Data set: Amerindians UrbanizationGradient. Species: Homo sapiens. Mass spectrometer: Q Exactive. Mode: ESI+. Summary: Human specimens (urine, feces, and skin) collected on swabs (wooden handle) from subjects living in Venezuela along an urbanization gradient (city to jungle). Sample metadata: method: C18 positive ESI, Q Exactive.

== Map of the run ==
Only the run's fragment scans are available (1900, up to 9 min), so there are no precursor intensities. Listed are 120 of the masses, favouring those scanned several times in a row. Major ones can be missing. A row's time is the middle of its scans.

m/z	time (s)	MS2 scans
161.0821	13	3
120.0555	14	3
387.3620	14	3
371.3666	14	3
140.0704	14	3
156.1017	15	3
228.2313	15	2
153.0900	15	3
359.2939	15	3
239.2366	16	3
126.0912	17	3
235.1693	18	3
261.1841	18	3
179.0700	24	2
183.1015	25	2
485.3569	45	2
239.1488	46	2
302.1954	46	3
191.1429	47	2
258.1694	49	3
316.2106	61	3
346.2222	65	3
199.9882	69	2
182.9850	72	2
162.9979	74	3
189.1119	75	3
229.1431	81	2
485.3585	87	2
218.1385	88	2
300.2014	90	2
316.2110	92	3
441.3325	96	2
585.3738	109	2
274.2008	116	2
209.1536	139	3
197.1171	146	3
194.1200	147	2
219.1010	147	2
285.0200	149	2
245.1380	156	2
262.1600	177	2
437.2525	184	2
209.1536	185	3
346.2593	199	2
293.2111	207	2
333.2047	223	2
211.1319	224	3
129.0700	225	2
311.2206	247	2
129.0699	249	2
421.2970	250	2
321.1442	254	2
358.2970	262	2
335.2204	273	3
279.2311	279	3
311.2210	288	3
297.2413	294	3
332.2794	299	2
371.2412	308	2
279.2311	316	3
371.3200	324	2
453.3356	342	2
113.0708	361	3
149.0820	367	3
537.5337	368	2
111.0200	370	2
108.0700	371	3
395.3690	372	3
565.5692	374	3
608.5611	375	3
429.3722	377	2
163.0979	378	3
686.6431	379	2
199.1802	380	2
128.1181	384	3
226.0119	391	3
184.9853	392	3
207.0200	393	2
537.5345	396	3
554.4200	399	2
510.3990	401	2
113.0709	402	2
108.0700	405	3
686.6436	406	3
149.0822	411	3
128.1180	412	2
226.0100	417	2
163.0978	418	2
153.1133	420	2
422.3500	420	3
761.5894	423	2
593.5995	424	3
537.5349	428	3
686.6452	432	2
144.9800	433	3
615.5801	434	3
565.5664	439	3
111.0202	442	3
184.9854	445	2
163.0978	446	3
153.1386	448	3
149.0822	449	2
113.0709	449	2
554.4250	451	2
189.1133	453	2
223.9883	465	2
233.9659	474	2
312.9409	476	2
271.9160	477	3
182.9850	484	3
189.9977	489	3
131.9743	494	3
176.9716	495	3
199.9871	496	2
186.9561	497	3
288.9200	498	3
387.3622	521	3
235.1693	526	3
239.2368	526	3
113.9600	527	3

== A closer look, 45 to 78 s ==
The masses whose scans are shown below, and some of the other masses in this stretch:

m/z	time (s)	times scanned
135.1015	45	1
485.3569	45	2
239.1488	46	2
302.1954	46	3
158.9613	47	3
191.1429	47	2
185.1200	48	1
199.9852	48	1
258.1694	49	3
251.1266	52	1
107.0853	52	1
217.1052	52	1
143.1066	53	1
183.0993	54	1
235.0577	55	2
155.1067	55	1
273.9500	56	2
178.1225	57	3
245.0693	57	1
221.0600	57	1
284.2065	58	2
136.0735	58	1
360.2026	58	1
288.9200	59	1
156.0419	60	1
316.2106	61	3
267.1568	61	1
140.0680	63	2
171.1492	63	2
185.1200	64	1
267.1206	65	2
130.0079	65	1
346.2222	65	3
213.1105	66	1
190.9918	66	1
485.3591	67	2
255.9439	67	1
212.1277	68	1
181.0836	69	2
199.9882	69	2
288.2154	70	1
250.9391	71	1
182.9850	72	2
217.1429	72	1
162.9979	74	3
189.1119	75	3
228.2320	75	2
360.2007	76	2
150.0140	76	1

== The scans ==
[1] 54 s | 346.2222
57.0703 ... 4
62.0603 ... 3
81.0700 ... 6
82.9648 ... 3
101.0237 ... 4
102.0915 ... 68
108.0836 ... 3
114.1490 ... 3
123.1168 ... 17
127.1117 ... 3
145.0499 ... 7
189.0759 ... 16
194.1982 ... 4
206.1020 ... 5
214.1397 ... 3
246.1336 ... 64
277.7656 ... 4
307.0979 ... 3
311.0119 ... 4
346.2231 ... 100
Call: Ion C17H32NO6+, likely [M+H]+ of C17H31NO6; structure open. Estimated probability 0.95.
Ranked candidates for C17H31NO6 [M+H]+:
  CC1(C)CC(O)CC(C)(C)N1CCOC(=O)CCC(=O)OCCO (in silico) (0.16)
  COC(=O)CC(OCCN1C(C)(C)CC(O)CC1(C)C)C(=O)OC (0.03)
  other (0.81)
Assigned peaks:
  346.2231: precursor
  246.1336: C11H20NO5+
  206.1020: C8H16NO5+
  189.0759: C8H13O5+
  145.0499: C6H9O4+
  127.1117: C8H15O+
  123.1168: C9H15+
  102.0915: C5H12NO+
  101.0237: C4H5O3+
  81.0700: C6H9+
  62.0603: C2H8NO+
  57.0703: C4H9+

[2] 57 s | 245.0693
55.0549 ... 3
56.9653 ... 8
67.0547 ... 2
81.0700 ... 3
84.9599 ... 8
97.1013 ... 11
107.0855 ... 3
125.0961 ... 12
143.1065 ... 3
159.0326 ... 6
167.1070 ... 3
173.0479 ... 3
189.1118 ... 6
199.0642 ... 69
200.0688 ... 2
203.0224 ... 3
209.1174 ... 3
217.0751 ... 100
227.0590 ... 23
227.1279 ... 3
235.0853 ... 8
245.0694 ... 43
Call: Likely metal adduct ion. Estimated probability 0.62.

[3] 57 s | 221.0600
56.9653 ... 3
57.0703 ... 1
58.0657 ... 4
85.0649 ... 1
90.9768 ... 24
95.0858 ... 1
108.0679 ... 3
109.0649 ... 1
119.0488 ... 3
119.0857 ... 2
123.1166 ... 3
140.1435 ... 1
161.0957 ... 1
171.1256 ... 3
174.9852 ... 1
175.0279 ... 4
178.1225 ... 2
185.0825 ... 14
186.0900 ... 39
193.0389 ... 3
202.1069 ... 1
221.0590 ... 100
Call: Ion C10H10ClN4+, likely [M+H]+ of C10H9ClN4; structure open. This scan alone may not settle the call. Estimated probability 0.82.
Ranked candidates for C10H9ClN4 [M+H]+:
  4-N-(5-chloropyrimidin-2-yl)benzene-1,4-diamine, Nc1ccc(Nc2ncc(Cl)cn2)cc1 (0.22)
  Nc1ccc(Nc2nccc(Cl)n2)cc1 (in silico) (0.10)
  4-N-(6-chloropyridazin-3-yl)benzene-1,4-diamine, Nc1ccc(Nc2ccc(Cl)nn2)cc1 (0.03)
  other (0.65)
Assigned peaks:
  221.0590: precursor
  186.0900: C10H10N4+•
  185.0825: C10H9N4+ (loss of HCl)

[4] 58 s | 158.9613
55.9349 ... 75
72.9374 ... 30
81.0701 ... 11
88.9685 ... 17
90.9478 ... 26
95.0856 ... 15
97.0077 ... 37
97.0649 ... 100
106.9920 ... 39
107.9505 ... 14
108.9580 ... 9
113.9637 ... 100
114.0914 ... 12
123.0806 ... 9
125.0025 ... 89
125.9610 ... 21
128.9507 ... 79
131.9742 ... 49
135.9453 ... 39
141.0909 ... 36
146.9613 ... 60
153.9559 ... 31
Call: Likely salt cluster ion. Estimated probability 0.80.

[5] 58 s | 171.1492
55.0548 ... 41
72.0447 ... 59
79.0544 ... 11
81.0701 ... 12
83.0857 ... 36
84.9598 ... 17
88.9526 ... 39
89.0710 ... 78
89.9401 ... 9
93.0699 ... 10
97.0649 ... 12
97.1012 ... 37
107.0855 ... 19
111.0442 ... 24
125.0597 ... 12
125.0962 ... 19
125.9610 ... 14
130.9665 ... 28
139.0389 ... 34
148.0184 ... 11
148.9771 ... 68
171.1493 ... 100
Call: Ion C9H19N2O+, likely [M+H]+ of C9H18N2O; structure open. Estimated probability 0.86.
Ranked candidates for C9H18N2O [M+H]+:
  3-Cyclohexyl-1,1-dimethylurea, CN(C)C(=O)NC1CCCCC1 (0.11)
  other (0.89)
Assigned peaks:
  171.1493: precursor
  125.0962: C8H13O+ (loss of CH6N2)
  107.0855: C8H11+
  97.1012: C7H13+ (loss of C2H6N2O)
  97.0649: C6H9O+ (loss of C3H10N2)
  93.0699: C7H9+
  89.0710: C3H9N2O+ (loss of C6H10)
  83.0857: C6H11+ (loss of C3H8N2O)
  81.0701: C6H9+ (loss of C3H10N2O)
  79.0544: C6H7+
  72.0447: C3H6NO+ (loss of C6H13N)
  55.0548: C4H7+

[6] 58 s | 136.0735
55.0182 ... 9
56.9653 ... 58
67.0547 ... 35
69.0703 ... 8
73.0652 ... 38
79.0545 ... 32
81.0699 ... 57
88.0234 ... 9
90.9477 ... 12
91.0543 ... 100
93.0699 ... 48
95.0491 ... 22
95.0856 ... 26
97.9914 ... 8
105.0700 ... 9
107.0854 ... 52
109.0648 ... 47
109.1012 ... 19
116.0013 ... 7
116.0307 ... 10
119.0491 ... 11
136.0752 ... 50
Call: Small ions: 81.0699 C6H9+, 73.0652 C4H9O+, 69.0703 C5H9+, 67.0547 C5H7+, 55.0182 C3H3O+.

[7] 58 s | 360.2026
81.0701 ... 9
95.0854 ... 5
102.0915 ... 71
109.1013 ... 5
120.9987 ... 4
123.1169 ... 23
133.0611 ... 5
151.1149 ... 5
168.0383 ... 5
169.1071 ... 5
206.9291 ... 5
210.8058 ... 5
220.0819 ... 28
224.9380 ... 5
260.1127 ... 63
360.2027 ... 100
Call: Tentative composition C17H30NO7+. This scan alone may not settle the call. Estimated probability 0.67.
Assigned peaks:
  360.2027: precursor
  260.1127: C11H18NO6+
  220.0819: C8H14NO6+
  123.1169: C9H15+
  109.1013: C8H13+
  102.0915: C5H12NO+
  95.0854: C7H11+
  81.0701: C6H9+

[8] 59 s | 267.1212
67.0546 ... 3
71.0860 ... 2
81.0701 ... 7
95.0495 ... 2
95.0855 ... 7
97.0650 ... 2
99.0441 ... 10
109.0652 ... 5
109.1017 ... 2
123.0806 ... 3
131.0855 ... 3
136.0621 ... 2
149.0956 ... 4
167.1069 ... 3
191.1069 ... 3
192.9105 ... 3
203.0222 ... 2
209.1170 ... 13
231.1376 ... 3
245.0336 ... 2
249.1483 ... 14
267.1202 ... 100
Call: Small ions: 131.0855 C10H11+, 109.1017 C8H13+, 109.0652 C7H9O+, 95.0855 C7H11+, 95.0495 C6H7O+, 81.0701 C6H9+, 71.0860 C5H11+, 67.0546 C5H7+.

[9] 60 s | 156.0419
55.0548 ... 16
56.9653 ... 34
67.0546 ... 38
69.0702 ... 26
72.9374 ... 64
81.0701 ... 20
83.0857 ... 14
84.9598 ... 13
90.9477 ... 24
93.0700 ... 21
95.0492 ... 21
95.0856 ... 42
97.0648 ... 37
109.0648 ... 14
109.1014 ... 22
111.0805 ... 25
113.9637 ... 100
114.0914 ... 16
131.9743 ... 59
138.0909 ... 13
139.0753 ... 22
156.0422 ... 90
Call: Ion formula C8H7NNaO+; adduct and structure open. Another ion of the same compound would help confirm this. Much of the strong signal is not assigned to this ion.

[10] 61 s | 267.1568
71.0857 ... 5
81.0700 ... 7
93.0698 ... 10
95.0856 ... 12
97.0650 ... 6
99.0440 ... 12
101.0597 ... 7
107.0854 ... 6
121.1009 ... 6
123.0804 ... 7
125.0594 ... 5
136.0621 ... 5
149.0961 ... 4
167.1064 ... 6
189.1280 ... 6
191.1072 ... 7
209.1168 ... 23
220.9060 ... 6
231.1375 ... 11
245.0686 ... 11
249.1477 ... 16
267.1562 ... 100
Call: Mass differences fit H2O to 249.1477. Small ions: 95.0856 C7H11+, 81.0700 C6H9+, 71.0857 C5H11+. Candidate ion formulas, none certain: C13H24NaO4+ 0.12.

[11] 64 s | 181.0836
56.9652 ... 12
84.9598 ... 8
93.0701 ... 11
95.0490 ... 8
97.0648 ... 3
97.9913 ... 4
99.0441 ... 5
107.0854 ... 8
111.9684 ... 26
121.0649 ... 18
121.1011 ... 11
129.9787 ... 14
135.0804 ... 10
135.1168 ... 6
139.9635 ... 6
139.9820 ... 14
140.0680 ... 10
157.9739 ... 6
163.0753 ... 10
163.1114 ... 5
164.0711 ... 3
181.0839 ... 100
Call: Tentative composition C8H14NaO3+. The call may need more than this one scan.

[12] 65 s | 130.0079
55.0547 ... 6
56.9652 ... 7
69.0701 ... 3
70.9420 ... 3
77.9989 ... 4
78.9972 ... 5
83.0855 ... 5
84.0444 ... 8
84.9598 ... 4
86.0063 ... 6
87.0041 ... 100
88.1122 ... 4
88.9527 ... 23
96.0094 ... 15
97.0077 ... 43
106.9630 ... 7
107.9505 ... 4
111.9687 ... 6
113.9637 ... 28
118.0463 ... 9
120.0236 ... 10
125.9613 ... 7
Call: Not annotated.

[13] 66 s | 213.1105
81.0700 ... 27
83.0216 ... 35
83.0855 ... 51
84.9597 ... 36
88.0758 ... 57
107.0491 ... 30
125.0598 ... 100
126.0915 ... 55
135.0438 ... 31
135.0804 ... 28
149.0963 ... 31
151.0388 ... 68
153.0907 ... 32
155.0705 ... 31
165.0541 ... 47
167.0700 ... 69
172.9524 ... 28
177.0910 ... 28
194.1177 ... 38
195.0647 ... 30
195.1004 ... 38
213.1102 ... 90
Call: Mass differences fit H2O to 195.1004, C2H6O to 167.0700, C2H4O2 to 153.0907. Small ions: 88.0758 C4H10NO+, 83.0855 C6H11+, 81.0700 C6H9+.

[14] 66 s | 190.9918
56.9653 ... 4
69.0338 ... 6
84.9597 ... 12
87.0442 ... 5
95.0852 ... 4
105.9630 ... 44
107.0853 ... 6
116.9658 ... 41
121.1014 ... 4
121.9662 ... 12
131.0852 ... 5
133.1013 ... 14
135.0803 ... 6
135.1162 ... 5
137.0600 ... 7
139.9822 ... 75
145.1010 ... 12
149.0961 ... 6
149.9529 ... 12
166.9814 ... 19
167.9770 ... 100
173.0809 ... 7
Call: Likely inorganic or metal-containing ion. Estimated probability 0.80.

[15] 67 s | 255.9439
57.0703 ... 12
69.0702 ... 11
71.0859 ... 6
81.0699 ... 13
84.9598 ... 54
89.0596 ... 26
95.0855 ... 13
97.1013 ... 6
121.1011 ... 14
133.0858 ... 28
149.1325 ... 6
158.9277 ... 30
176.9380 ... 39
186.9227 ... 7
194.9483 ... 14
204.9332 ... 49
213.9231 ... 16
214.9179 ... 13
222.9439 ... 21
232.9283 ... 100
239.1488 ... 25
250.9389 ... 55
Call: Likely inorganic or metal-containing ion. Estimated probability 0.80.

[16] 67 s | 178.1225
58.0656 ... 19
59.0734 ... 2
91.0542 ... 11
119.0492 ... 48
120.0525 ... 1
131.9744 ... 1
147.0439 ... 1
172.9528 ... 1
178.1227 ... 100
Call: Ion formula C11H16NO+; adduct and structure open. May be an in-source fragment. Estimated probability 1.00.
Assigned peaks:
  178.1227: precursor
  119.0492: C8H7O+ (loss of C3H9N)
  91.0542: C7H7+ (loss of C4H9NO)
  58.0656: C3H8N+

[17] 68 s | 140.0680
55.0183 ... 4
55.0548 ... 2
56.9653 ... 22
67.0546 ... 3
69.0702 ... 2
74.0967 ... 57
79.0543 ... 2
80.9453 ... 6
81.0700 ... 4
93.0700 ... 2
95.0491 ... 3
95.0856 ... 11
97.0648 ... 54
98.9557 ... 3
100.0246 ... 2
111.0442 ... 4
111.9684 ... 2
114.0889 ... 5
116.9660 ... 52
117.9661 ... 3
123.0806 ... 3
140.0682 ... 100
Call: Tentative composition C5H11NNaO2+. The call may need more than this one scan. Much of the strong signal is not assigned to this ion.

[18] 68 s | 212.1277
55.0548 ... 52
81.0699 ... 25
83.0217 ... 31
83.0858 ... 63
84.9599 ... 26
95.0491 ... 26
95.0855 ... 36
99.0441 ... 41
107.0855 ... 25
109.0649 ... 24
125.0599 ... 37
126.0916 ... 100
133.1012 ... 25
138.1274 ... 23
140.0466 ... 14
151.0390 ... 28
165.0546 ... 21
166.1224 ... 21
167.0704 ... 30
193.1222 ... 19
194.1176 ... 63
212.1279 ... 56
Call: Ion formula C11H18NO3+; adduct and structure open. Estimated probability 1.00.
Assigned peaks:
  212.1279: precursor
  194.1176: C11H16NO2+ (loss of H2O)
  167.0704: C9H11O3+ (loss of C2H7N)
  166.1224: C10H16NO+ (loss of CH2O2)
  140.0466: C7H8O3+•
  138.1274: C9H16N+ (loss of C2H2O3)
  133.1012: C10H13+ (loss of CH5NO3)
  126.0916: C7H12NO+ (loss of C4H6O2)
  125.0599: C7H9O2+ (loss of C4H9NO)
  109.0649: C7H9O+
  107.0855: C8H11+
  99.0441: C5H7O2+
  95.0855: C7H11+
  95.0491: C6H7O+
  83.0858: C6H11+
  81.0699: C6H9+
  55.0548: C4H7+

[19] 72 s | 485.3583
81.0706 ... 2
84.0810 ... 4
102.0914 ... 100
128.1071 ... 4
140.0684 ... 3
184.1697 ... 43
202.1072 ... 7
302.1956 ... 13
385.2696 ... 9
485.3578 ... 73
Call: Ion C26H49N2O6+, likely [M+H]+ of C26H48N2O6; structure open. Estimated probability 0.98.
Ranked candidates for C26H48N2O6 [M+H]+:
  CC1(C)CC(OC(=O)CCC(=O)OC2CC(C)(C)N(CCO)C(C)(C)C2)CC(C)(C)N1CCO (0.49)
  CCON1C(C)(C)CC(OC(=O)CCC(=O)OC2CC(C)(C)N(OCC)C(C)(C)C2)CC1(C)C (0.05)
  other (0.46)
Assigned peaks:
  485.3578: precursor
  385.2696: C20H37N2O5+
  302.1956: C15H28NO5+
  202.1072: C9H16NO4+
  184.1697: C11H22NO+
  102.0914: C5H12NO+
  84.0810: C5H10N+

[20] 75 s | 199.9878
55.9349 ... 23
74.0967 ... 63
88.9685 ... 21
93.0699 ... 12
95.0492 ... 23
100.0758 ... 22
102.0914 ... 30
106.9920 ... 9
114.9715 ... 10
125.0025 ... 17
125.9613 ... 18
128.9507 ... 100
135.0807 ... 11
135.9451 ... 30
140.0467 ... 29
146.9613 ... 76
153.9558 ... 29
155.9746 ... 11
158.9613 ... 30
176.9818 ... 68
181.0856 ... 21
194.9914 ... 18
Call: Likely iron adduct ion: FeC5H8N2O3+. This scan alone may not settle the call. Estimated probability 0.91.

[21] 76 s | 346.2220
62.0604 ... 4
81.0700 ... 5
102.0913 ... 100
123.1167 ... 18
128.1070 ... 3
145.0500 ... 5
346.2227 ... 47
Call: Ion C17H32NO6+, likely [M+H]+ of C17H31NO6; structure open. Estimated probability 0.99.
Ranked candidates for C17H31NO6 [M+H]+:
  CC1(C)CC(OC(=O)CCC(=O)OCCO)CC(C)(C)N1CCO (in silico) (0.16)
  CC1(C)CC(OCCOC(=O)CCC(=O)O)CC(C)(C)N1CCO (in silico) (0.05)
  other (0.79)
Assigned peaks:
  346.2227: precursor
  145.0500: C6H9O4+
  123.1167: C9H15+
  102.0913: C5H12NO+
  81.0700: C6H9+
  62.0604: C2H8NO+

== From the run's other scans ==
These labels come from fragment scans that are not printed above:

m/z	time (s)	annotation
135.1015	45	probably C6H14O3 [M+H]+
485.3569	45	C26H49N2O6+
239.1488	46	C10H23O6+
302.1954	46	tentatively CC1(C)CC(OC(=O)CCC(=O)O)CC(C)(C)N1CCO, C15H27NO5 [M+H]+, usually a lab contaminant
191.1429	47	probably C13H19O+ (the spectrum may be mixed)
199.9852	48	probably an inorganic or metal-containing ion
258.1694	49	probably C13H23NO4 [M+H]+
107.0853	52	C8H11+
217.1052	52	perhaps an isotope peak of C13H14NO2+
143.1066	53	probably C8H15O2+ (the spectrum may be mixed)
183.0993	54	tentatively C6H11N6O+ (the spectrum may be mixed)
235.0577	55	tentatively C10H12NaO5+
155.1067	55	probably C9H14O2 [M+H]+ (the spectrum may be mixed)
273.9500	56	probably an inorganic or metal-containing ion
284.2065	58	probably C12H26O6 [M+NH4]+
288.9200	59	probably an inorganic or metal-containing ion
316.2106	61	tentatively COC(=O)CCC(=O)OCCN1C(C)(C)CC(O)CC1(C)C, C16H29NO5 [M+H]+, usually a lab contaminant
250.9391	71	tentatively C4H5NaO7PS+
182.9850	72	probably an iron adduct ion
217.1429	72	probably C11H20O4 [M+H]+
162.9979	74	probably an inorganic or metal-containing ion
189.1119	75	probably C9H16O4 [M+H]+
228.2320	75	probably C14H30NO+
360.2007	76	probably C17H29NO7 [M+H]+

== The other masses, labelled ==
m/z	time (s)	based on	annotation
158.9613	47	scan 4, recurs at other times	probably a salt cluster ion (perhaps background, or a peak's tail)
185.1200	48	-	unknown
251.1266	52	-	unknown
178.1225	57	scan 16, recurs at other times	C11H16NO+ (perhaps background, or a peak's tail)
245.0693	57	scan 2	probably a metal adduct ion
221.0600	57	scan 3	probably C10H9ClN4 [M+H]+
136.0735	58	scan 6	unknown
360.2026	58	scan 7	tentatively C17H30NO7+
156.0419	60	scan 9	probably C8H7NNaO+ (the spectrum may be mixed)
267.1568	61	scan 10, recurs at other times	unknown (perhaps background, or a peak's tail)
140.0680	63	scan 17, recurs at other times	tentatively C5H11NNaO2+ (the spectrum may be mixed) (perhaps background, or a peak's tail)
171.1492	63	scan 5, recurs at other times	probably C9H18N2O [M+H]+ (perhaps background, or a peak's tail)
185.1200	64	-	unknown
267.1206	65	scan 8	unknown
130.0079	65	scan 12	unknown
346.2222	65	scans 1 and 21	probably C17H31NO6 [M+H]+
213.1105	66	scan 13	unknown
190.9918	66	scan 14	probably an inorganic or metal-containing ion
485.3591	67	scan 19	probably C26H48N2O6 [M+H]+
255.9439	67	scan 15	probably an inorganic or metal-containing ion
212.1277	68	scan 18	C11H18NO3+
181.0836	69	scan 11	tentatively C8H14NaO3+
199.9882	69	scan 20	probably an iron adduct ion
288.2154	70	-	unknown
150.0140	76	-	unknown